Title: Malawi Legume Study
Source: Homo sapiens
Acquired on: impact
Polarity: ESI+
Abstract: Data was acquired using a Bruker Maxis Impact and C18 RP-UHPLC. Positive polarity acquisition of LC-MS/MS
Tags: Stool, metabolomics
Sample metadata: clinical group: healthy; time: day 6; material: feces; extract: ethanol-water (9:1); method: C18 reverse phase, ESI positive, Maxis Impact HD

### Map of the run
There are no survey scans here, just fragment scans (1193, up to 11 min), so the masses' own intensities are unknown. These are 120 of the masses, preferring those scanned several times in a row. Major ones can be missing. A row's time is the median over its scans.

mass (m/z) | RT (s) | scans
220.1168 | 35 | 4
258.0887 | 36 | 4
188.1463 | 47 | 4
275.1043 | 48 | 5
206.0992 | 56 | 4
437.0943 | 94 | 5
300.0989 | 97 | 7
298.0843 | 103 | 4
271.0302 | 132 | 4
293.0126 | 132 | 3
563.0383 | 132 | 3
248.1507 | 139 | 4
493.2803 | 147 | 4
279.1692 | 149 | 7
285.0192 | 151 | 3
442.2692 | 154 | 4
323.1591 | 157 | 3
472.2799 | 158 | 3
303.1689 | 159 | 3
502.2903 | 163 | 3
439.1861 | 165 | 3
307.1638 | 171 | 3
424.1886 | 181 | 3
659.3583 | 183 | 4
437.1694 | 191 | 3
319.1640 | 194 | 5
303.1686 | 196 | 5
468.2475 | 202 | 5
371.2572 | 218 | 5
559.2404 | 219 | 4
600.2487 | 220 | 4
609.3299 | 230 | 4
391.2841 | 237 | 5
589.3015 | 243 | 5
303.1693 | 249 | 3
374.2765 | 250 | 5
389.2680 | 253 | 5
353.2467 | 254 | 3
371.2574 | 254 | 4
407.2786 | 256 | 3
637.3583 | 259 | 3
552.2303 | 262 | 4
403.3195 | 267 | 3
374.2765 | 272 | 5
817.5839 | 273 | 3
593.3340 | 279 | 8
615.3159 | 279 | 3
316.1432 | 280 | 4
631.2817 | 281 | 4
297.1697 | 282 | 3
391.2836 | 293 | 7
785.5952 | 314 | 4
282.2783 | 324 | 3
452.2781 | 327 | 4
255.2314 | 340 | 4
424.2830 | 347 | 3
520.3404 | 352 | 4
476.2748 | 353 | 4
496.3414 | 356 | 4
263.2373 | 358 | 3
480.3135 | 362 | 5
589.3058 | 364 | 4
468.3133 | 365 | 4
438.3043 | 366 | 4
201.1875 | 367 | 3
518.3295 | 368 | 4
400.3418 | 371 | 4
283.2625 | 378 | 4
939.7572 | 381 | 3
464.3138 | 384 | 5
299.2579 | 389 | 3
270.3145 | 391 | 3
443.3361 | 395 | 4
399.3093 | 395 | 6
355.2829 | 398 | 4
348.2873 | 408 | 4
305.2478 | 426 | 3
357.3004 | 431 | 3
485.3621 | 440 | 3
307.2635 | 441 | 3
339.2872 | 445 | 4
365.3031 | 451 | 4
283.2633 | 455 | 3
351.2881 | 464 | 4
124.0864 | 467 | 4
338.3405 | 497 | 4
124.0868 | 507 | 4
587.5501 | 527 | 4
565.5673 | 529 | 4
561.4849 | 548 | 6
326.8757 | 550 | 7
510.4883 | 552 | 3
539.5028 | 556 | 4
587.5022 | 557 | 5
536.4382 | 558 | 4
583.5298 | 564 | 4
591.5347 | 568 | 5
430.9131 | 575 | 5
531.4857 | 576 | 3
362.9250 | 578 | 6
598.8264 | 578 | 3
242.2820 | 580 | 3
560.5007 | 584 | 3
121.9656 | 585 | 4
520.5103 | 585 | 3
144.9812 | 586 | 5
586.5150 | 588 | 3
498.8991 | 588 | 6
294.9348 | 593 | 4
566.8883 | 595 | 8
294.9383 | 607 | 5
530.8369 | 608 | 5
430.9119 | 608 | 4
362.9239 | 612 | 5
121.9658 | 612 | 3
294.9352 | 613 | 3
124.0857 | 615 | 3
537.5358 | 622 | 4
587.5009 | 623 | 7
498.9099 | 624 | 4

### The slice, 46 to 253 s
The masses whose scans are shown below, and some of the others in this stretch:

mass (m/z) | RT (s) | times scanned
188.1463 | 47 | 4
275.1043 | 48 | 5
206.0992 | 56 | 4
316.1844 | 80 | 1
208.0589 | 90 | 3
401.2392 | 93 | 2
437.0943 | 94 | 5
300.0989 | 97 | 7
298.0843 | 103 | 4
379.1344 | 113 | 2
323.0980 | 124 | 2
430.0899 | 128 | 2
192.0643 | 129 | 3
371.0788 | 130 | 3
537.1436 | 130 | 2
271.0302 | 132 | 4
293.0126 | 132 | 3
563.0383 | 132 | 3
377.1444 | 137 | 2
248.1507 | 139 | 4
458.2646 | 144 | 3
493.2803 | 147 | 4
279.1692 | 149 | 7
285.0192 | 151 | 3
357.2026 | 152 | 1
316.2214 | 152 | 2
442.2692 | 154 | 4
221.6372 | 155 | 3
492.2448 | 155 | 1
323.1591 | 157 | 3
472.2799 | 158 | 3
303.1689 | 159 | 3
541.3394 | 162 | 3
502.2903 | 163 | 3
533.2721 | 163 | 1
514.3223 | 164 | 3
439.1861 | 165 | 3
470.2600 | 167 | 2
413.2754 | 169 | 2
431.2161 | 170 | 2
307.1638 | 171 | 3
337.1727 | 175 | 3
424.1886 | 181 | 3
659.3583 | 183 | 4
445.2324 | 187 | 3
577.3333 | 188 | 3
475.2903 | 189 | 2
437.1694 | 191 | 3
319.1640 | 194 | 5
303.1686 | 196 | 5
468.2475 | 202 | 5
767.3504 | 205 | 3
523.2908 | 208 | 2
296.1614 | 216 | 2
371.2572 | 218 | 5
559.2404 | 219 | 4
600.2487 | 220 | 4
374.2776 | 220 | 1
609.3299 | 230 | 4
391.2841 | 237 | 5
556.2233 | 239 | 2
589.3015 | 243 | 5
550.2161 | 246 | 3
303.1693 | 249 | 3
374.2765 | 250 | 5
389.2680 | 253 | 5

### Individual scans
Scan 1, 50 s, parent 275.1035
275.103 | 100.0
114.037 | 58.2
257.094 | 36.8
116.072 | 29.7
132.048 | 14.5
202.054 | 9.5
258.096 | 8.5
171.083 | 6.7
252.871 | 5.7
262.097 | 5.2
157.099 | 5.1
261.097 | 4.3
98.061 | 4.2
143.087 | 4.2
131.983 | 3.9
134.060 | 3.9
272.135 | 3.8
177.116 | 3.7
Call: C11H19N2O4S+; most likely C11H18N2O4S as [M+H]+. No structure assigned. Class: Carboxylic acids and derivatives.
Annotated peaks: 275.103 precursor; 257.094 C11H17N2O3S+ (H2O lost); 202.054 C8H12NO3S+ (C3H7NO lost); 171.083 C9H15OS+; 157.099 C7H13N2O2+; 143.087 C11H11+; 134.060 C8H8NO+; 132.048 C5H10NOS+; 116.072 C5H10NO2+; 114.037 C5H8NS+; 98.061 C5H8NO+

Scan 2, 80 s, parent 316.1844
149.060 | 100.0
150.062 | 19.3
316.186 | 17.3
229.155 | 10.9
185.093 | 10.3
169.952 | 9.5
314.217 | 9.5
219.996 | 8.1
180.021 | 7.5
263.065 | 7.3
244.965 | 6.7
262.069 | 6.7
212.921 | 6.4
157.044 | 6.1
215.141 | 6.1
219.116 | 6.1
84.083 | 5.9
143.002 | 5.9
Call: Tentative composition C14H26N3O5+. The call may need more than this one scan.
Annotated peaks: 316.186 precursor; 229.155 C11H21N2O3+ (C3H5NO2 lost); 185.093 C8H13N2O3+; 149.060 C9H9O2+
Structure candidates for C14H25N3O5 [M+H]+, most likely first: Ile-Pro-Ser, CCC(C)C(N)C(=O)N1CCCC1C(=O)NC(CO)C(=O)O (0.07); Leu-Pro-Ser, CC(C)CC(N)C(=O)N1CCCC1C(=O)NC(CO)C(=O)O (0.03); other (0.90)

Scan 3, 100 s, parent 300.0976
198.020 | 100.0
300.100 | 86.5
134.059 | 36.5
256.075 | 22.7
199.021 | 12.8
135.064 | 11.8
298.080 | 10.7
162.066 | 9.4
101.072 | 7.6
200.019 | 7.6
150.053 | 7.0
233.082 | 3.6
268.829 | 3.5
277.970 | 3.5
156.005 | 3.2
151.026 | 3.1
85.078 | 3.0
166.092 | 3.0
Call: C12H18N3O4S+; most likely C12H17N3O4S as [M+H]+. No structure assigned. Class: Benzene and substituted derivatives.
Annotated peaks: 300.100 precursor; 256.075 C10H14N3O3S+ (C2H4O lost); 198.020 C8H8NO3S+; 162.066 C8H8N3O+; 134.059 C8H8NO+; 101.072 C4H9N2O+

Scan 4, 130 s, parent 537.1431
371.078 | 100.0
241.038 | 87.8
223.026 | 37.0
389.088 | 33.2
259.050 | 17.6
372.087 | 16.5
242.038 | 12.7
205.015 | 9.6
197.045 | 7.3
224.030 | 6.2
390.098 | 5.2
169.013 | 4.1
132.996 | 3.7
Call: Tentative formulas, best first: C25H29O11S+ 0.26. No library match.

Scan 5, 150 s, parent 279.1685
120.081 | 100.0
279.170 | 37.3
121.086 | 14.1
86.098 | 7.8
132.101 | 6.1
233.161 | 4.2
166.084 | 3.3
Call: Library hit: H-Phe-Leu-OH; C15H22N2O3; [M+H]+; c1(CC(N)C(=O)NC(CC(C)C)C(=O)O)ccccc1. Could also be Phenylalanylisoleucine (CCC(C)C(NC(=O)C(N)Cc1ccccc1)C(=O)O). Compound class: Organic acids and derivatives > Carboxylic acids and derivatives.
Annotated peaks: 279.170 precursor; 132.101 C6H14NO2+; 120.081 C8H10N+

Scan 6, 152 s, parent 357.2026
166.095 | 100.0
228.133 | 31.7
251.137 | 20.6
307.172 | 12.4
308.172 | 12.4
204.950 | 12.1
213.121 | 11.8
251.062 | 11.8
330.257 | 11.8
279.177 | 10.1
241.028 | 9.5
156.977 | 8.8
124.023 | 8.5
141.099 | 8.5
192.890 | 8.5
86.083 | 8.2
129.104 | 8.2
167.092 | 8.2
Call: By mass alone: 129.104 C6H13N2O+. Tentative formulas, best first: C17H29N2O6+ 0.10. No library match.

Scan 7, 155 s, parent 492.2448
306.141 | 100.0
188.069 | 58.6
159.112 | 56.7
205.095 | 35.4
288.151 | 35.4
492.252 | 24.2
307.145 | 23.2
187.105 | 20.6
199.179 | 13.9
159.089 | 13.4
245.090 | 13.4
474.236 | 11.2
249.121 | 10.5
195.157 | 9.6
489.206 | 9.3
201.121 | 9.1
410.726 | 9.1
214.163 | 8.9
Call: C23H34N5O7+; most likely C23H33N5O7 as [M+H]+. No structure assigned.
Annotated peaks: 474.236 C23H32N5O6+ (H2O lost); 306.141 C10H20N5O6+; 288.151 C7H22N5O7+; 199.179 C11H23N2O+; 159.112 C7H15N2O2+
Structure candidates for C23H33N5O7 [M+H]+, most likely first: CC(C)C(NC(=O)C(N)CO)C(=O)NC(C(=O)NC(Cc1c[nH]c2ccccc12)C(=O)O)C(C)O (in silico) (0.18); other (0.82)

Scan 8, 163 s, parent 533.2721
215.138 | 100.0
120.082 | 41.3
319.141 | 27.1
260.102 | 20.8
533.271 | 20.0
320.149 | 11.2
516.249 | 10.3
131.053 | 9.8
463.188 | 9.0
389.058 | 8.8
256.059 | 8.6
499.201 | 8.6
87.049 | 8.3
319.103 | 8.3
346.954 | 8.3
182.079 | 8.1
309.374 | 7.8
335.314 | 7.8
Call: Tentative composition C25H37N6O7+. Another ion of the same compound would help confirm this.
Annotated peaks: 533.271 precursor; 516.249 C25H34N5O7+ (NH3 lost); 320.149 C17H22NO5+; 319.141 C15H19N4O4+; 260.102 C13H14N3O3+; 215.138 C10H19N2O3+; 120.082 C8H10N+

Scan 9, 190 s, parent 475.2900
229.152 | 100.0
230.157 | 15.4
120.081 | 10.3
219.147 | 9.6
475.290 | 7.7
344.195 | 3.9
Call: C25H39N4O5+; most likely C25H38N4O5 as [M+H]+. No structure assigned.
Annotated peaks: 475.290 precursor; 229.152 C11H21N2O3+; 120.081 C8H10N+
Structure candidates for C25H38N4O5 [M+H]+, most likely first: CCC(C)C(NC(=O)C1CCCN1C(=O)C(Cc1ccccc1)NC(=O)C(N)C(C)C)C(=O)O (in silico) (0.12); CC(C)CC(NC(=O)C1CCCN1C(=O)C(Cc1ccccc1)NC(=O)C(N)C(C)C)C(=O)O (in silico) (0.05); other (0.83)

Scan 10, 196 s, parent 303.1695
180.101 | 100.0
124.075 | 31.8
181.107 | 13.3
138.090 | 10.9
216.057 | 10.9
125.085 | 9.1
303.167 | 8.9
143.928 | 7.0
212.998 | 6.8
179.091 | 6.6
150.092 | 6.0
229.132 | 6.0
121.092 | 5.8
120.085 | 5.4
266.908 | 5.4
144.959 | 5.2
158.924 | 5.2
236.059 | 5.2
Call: Tentative composition C17H23N2O3+.
Annotated peaks: 303.167 precursor; 229.132 C14H17N2O+ (C3H6O2 lost); 180.101 C10H14NO2+; 150.092 C9H12NO+; 138.090 C8H12NO+; 124.075 C7H10NO+

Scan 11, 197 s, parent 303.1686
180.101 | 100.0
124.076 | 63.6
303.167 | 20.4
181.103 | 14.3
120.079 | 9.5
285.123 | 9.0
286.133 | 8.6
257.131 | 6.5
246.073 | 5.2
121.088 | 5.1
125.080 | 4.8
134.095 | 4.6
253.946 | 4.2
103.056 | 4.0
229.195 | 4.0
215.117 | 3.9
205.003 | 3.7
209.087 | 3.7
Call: Tentative composition C17H23N2O3+.
Annotated peaks: 303.167 precursor; 180.101 C10H14NO2+; 134.095 C9H12N+; 124.076 C7H10NO+; 120.079 C8H10N+

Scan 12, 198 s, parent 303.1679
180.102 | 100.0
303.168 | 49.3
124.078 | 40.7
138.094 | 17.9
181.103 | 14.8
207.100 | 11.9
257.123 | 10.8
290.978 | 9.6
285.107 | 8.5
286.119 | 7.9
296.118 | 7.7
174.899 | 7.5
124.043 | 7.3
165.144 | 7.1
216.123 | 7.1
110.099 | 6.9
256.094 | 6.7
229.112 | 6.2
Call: C17H23N2O3+; most likely C17H22N2O3 as [M+H]+. No structure assigned. This scan alone may not settle the call.
Annotated peaks: 303.168 precursor; 207.100 C12H15O3+ (C5H8N2 lost); 180.102 C10H14NO2+

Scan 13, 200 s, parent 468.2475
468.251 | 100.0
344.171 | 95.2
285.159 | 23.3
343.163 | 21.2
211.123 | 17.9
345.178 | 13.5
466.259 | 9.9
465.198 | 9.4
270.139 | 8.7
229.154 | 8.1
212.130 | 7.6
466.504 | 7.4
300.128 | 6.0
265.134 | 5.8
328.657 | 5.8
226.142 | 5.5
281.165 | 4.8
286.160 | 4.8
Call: Tentative formulas, best first: C26H34N3O5+ 0.12. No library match.

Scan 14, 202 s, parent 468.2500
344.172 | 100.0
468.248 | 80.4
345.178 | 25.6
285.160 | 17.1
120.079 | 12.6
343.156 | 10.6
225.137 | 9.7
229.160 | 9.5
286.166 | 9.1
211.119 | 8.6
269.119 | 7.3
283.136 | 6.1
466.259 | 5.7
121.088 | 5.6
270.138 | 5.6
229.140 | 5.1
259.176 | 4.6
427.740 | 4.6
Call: Tentative formulas, best first: C26H34N3O5+ 0.18. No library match.

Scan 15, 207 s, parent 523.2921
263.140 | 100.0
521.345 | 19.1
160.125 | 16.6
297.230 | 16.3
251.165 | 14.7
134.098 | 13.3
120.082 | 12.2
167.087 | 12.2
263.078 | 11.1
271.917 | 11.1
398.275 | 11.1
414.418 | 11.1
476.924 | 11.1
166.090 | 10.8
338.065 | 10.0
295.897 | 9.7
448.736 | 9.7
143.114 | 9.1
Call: Tentative composition C29H39N4O5+. This scan alone may not settle the call.
Annotated peaks: 251.165 C15H23O3+; 120.082 C8H10N+

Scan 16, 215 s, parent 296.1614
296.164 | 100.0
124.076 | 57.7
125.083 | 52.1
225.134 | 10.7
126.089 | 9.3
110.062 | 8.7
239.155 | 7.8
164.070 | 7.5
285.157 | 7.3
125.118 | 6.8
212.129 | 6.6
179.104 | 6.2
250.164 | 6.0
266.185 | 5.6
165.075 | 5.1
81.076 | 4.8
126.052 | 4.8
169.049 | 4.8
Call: Tentative composition C19H22NO2+. This scan alone may not settle the call.
Annotated peaks: 296.164 precursor; 164.070 C9H10NO2+; 124.076 C7H10NO+

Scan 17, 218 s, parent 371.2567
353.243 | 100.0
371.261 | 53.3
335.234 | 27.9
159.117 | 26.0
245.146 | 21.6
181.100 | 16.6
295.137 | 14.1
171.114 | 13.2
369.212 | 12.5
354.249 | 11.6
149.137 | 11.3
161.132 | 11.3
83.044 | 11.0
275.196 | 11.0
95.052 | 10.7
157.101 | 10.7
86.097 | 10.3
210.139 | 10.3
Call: Mass differences fit 2 H2O to 335.234. By mass alone: 159.117 C12H15+, 157.101 C12H13+, 86.097 C5H12N+. Tentative formulas, best first: C19H35N2O5+ 0.13. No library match.

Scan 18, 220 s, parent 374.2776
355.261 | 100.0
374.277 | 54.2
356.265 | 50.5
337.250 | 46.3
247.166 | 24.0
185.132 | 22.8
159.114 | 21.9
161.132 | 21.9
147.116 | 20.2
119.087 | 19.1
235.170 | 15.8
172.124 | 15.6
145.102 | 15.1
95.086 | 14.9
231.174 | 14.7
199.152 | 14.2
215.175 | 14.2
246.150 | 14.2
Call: Mass differences fit H2O to 356.265. By mass alone: 95.086 C7H11+. No formula scored well. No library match.

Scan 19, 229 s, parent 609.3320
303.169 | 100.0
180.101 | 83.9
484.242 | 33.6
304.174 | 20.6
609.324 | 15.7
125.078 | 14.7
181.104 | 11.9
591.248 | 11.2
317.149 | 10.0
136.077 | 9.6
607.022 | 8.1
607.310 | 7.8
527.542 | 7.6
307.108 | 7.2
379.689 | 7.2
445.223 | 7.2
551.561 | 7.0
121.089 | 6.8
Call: Tentative composition C33H45N4O7+. This scan alone may not settle the call.
Annotated peaks: 609.324 precursor; 484.242 C26H34N3O6+; 317.149 C17H21N2O4+; 307.108 C18H15N2O3+; 180.101 C10H14NO2+

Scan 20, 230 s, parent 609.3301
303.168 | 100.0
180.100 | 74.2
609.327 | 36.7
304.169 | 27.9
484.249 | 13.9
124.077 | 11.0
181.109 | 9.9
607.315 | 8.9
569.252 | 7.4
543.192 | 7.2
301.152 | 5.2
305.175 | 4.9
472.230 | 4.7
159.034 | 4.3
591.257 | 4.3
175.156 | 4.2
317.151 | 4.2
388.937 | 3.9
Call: C33H45N4O7+; most likely C33H44N4O7 as [M+H]+. No structure assigned. Class: Tetrapyrroles and derivatives. This scan alone may not settle the call.
Annotated peaks: 609.327 precursor; 472.230 C26H34NO7+; 304.169 C21H22NO+; 175.156 C7H19N4O+; 124.077 C7H10NO+
Structure candidates for C33H44N4O7 [M+H]+, most likely first: CCC1=C(C)C(Cc2[nH]c(Cc3[nH]c(CC4NC(=O)C(C)=C4CCO)c(C)c3CCC(=O)O)c(CCC(=O)O)c2C)NC1=O (0.25); CC=C1C(=O)NC(Cc2[nH]c(Cc3[nH]c(=CC4NC(=O)C(C)C4CC)c(=CO)c3CCC(=O)O)c(CCC(=O)O)c2C)C1C (0.03); CCC1C(=O)NC(Cc2[nH]c(Cc3[nH]c(C=C4NC(=O)C(C)C4CC)c(C)c3CCC(=O)O)c(CCC(=O)O)c2C)C1=CO (0.03); other (0.69)

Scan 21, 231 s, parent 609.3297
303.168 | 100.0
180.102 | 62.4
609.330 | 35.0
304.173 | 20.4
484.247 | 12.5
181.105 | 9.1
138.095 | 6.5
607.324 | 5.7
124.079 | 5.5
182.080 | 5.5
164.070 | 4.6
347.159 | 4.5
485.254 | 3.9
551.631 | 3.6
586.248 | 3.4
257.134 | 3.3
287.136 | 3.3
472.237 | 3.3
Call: C33H45N4O7+; most likely C33H44N4O7 as [M+H]+. No structure assigned. Class: Tetrapyrroles and derivatives. This scan alone may not settle the call.
Annotated peaks: 182.080 C9H12NO3+; 180.102 C10H14NO2+; 164.070 C9H10NO2+
Structure candidates for C33H44N4O7 [M+H]+, most likely first: CCC1=C(C)C(Cc2[nH]c(Cc3[nH]c(CC4NC(=O)C(C)=C4CCO)c(C)c3CCC(=O)O)c(CCC(=O)O)c2C)NC1=O (0.25); CC=C1C(=O)NC(Cc2[nH]c(Cc3[nH]c(=CC4NC(=O)C(C)C4CC)c(=CO)c3CCC(=O)O)c(CCC(=O)O)c2C)C1C (0.03); CCC1C(=O)NC(Cc2[nH]c(Cc3[nH]c(C=C4NC(=O)C(C)C4CC)c(C)c3CCC(=O)O)c(CCC(=O)O)c2C)C1=CO (0.03); other (0.69)

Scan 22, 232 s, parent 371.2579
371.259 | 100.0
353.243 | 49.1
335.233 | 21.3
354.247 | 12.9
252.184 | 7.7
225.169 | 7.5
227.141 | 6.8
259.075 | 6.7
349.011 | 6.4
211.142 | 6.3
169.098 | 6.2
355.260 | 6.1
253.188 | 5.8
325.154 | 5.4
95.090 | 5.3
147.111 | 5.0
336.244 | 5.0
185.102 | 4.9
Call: Tentative composition C24H35O3+.

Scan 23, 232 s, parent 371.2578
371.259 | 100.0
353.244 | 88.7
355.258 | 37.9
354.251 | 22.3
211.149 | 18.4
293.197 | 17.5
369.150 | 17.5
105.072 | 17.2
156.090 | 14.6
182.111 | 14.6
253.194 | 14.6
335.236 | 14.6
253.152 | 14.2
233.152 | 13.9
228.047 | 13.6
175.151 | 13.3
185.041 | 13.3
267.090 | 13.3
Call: Tentative composition C24H35O3+. Much of the strong signal is not assigned to this ion.

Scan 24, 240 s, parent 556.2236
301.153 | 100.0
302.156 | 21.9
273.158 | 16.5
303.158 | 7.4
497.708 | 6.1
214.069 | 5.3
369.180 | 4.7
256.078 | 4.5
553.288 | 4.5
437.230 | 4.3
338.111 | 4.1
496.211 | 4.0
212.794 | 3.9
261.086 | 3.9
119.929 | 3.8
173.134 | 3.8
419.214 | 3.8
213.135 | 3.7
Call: Tentative formulas, best first: C22H38NO15+ 0.21. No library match.

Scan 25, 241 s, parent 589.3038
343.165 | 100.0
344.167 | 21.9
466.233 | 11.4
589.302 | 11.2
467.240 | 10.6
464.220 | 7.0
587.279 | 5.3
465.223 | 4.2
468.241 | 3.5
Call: [M+H]+ of C33H40N4O6; best candidate, uncertain: C=CC1=C(C)C(CC2=NC(=Cc3[nH]c(CC4NC(=O)C(C)=C4CC)c(C)c3CCC(=O)O)C(CCC(=O)O)=C2C)NC1=O. Class: Tetrapyrroles and derivatives.
Annotated peaks: 589.302 precursor; 465.223 C28H33O6+; 343.165 C19H23N2O4+
Structure candidates for C33H40N4O6 [M+H]+, most likely first: C=CC1=C(C)C(CC2=NC(=Cc3[nH]c(CC4NC(=O)C(C)=C4CC)c(C)c3CCC(=O)O)C(CCC(=O)O)=C2C)NC1=O (0.56); other (0.44)

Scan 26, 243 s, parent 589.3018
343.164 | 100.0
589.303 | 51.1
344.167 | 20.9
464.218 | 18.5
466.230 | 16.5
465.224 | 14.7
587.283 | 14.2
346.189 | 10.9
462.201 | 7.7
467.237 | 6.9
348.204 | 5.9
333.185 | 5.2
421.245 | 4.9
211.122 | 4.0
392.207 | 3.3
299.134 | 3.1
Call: [M+H]+ of C33H40N4O6; best candidate, uncertain: C=CC1=C(C)C(CC2=NC(=Cc3[nH]c(CC4NC(=O)C(C)=C4CC)c(C)c3CCC(=O)O)C(CCC(=O)O)=C2C)NC1=O. Class: Tetrapyrroles and derivatives.
Annotated peaks: 589.303 precursor; 466.230 C26H32N3O5+; 465.224 C28H33O6+; 346.189 C22H24N3O+; 333.185 C23H25O2+; 211.122 C14H15N2+
Structure candidates for C33H40N4O6 [M+H]+, most likely first: C=CC1=C(C)C(CC2=NC(=Cc3[nH]c(CC4NC(=O)C(C)=C4CC)c(C)c3CCC(=O)O)C(CCC(=O)O)=C2C)NC1=O (0.56); other (0.44)

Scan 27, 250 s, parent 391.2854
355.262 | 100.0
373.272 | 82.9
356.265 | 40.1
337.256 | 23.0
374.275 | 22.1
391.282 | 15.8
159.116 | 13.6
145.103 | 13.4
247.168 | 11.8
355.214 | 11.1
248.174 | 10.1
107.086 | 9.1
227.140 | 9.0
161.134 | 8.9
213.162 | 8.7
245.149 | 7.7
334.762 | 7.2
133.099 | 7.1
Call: [M+H-H2O]+ of C24H40O5; probably cholic acid, CC(CCC(=O)O)C1CCC2C3C(O)CC4CC(O)CCC4(C)C3CC(O)C12C or a near isomer. Class: Steroids and steroid derivatives.
Annotated peaks: 391.282 precursor; 373.272 C24H37O3+ (H2O lost); 355.262 C24H35O2+ (2 H2O lost); 337.256 C24H33O+ (3 H2O lost); 247.168 C16H23O2+; 213.162 C16H21+; 161.134 C12H17+; 159.116 C12H15+; 107.086 C8H11+
Structure candidates, most likely first: cholic acid, CC(CCC(=O)O)C1CCC2C3C(O)CC4CC(O)CCC4(C)C3CC(O)C12C as [M+H-H2O]+ (0.35); CC(CCC(=O)O)C1CCC2C3CCC4CC(O)CCC4(C)C34OC4CC12C as [M+H]+ (0.04); 3beta-Hydroxy-11-oxo-5beta-cholan-24-oic Acid, CC(CCC(=O)O)C1CCC2C3CCC4CC(O)CCC4(C)C3C(=O)CC12C as [M+H]+ (0.04); CC(CCC(=O)O)C1CCC2C3C(O)CC4CC(O)CCC4(C)C3C(O)CC12C as [M+H-H2O]+ (0.04); 3alpha,12alpha,15alpha-Trihydroxy-5beta-cholan-24-oic Acid, CC(CCC(=O)O)C1CC(O)C2C3CCC4CC(O)CCC4(C)C3CC(O)C12C as [M+H-H2O]+ (0.04); other (0.49)

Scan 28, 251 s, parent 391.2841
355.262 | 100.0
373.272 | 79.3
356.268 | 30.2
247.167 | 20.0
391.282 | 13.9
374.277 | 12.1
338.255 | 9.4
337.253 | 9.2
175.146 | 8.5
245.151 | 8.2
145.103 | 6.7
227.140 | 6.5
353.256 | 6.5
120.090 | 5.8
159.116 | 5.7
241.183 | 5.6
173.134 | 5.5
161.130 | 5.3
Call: [M+H-H2O]+ of C24H40O5; probably cholic acid, CC(CCC(=O)O)C1CCC2C3C(O)CC4CC(O)CCC4(C)C3CC(O)C12C or a near isomer. Class: Steroids and steroid derivatives.
Annotated peaks: 391.282 precursor; 373.272 C24H37O3+ (H2O lost); 355.262 C24H35O2+ (2 H2O lost); 337.253 C24H33O+ (3 H2O lost); 247.167 C16H23O2+; 245.151 C16H21O2+; 175.146 C13H19+; 173.134 C13H17+; 159.116 C12H15+
Structure candidates, most likely first: cholic acid, CC(CCC(=O)O)C1CCC2C3C(O)CC4CC(O)CCC4(C)C3CC(O)C12C as [M+H-H2O]+ (0.35); CC(CCC(=O)O)C1CCC2C3CCC4CC(O)CCC4(C)C34OC4CC12C as [M+H]+ (0.04); 3beta-Hydroxy-11-oxo-5beta-cholan-24-oic Acid, CC(CCC(=O)O)C1CCC2C3CCC4CC(O)CCC4(C)C3C(=O)CC12C as [M+H]+ (0.04); CC(CCC(=O)O)C1CCC2C3C(O)CC4CC(O)CCC4(C)C3C(O)CC12C as [M+H-H2O]+ (0.04); 3alpha,12alpha,15alpha-Trihydroxy-5beta-cholan-24-oic Acid, CC(CCC(=O)O)C1CC(O)C2C3CCC4CC(O)CCC4(C)C3CC(O)C12C as [M+H-H2O]+ (0.04); other (0.49)

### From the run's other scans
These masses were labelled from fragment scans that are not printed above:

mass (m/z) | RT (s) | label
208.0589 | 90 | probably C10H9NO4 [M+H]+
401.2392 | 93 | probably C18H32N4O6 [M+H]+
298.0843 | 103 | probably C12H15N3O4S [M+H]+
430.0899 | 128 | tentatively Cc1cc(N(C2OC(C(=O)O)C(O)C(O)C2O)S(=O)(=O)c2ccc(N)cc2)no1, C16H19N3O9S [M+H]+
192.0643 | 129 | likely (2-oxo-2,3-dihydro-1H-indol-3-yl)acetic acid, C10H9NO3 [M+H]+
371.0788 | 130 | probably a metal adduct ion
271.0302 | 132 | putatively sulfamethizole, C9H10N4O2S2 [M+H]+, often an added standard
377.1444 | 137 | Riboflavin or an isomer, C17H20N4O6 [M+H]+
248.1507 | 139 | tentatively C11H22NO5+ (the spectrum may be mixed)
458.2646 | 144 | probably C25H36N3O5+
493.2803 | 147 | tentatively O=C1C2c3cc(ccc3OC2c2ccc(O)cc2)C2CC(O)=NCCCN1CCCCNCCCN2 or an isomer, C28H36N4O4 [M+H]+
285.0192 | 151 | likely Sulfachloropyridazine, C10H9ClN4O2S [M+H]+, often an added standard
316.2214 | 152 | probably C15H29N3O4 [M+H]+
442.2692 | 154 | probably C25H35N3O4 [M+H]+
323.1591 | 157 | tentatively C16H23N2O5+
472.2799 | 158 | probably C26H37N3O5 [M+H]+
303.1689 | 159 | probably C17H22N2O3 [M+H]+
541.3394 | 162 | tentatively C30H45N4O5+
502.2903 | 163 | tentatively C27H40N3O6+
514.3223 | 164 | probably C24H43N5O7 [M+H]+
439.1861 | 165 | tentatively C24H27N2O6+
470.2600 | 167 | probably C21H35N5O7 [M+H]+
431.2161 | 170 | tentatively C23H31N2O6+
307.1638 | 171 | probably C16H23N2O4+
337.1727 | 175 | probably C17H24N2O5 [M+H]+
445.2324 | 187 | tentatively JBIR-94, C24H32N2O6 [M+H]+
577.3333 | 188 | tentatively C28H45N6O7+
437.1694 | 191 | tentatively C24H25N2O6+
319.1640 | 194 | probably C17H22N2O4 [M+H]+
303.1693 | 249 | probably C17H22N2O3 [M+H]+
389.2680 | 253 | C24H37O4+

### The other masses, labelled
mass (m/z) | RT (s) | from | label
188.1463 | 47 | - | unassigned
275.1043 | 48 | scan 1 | probably C11H18N2O4S [M+H]+
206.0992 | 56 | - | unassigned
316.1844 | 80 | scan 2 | tentatively C14H26N3O5+
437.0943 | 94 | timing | probably [2M+Na]+ of the molecule that gives 208.0589 (C10H9NO4)
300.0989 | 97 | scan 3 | probably C12H17N3O4S [M+H]+
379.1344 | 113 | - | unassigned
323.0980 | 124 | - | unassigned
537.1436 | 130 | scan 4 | unassigned
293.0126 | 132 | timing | probably [M+Na]+ of the molecule that gives 271.0302 (putatively sulfamethizole), often an added standard
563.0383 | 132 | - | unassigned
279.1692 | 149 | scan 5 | putatively H-Phe-Leu-OH or an isomer, C15H22N2O3 [M+H]+
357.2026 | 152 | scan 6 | unassigned
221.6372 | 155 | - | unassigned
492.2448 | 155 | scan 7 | probably C23H33N5O7 [M+H]+
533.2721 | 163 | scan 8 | tentatively C25H37N6O7+
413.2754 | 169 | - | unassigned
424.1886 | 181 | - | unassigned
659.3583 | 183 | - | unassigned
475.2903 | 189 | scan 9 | probably C25H38N4O5 [M+H]+
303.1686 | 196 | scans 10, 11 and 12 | probably C17H22N2O3 [M+H]+
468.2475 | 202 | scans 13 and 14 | unassigned
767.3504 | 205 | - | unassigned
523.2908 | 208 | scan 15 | tentatively C29H39N4O5+
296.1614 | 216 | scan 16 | tentatively C19H22NO2+
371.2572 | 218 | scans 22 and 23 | tentatively C24H35O3+
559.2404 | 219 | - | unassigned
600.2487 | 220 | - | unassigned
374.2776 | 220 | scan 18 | unassigned
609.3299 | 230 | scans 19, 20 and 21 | probably C33H44N4O7 [M+H]+
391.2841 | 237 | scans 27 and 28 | likely cholic acid or an isomer, C24H40O5 [M+H-H2O]+
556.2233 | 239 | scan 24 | unassigned
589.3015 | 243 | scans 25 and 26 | tentatively C=CC1=C(C)C(CC2=NC(=Cc3[nH]c(CC4NC(=O)C(C)=C4CC)c(C)c3CCC(=O)O)C(CCC(=O)O)=C2C)NC1=O, C33H40N4O6 [M+H]+
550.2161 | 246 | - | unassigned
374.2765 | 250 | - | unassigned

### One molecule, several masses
- At 90 s, 2 masses probably come from one molecule, C10H9NO4: 208.0589 [M+H]+ and 437.0943 [2M+Na]+.
- At 132 s, 2 masses probably come from one molecule, putatively sulfamethizole (C9H10N4O2S2), often an added standard: 271.0302 [M+H]+ and 293.0126 [M+Na]+.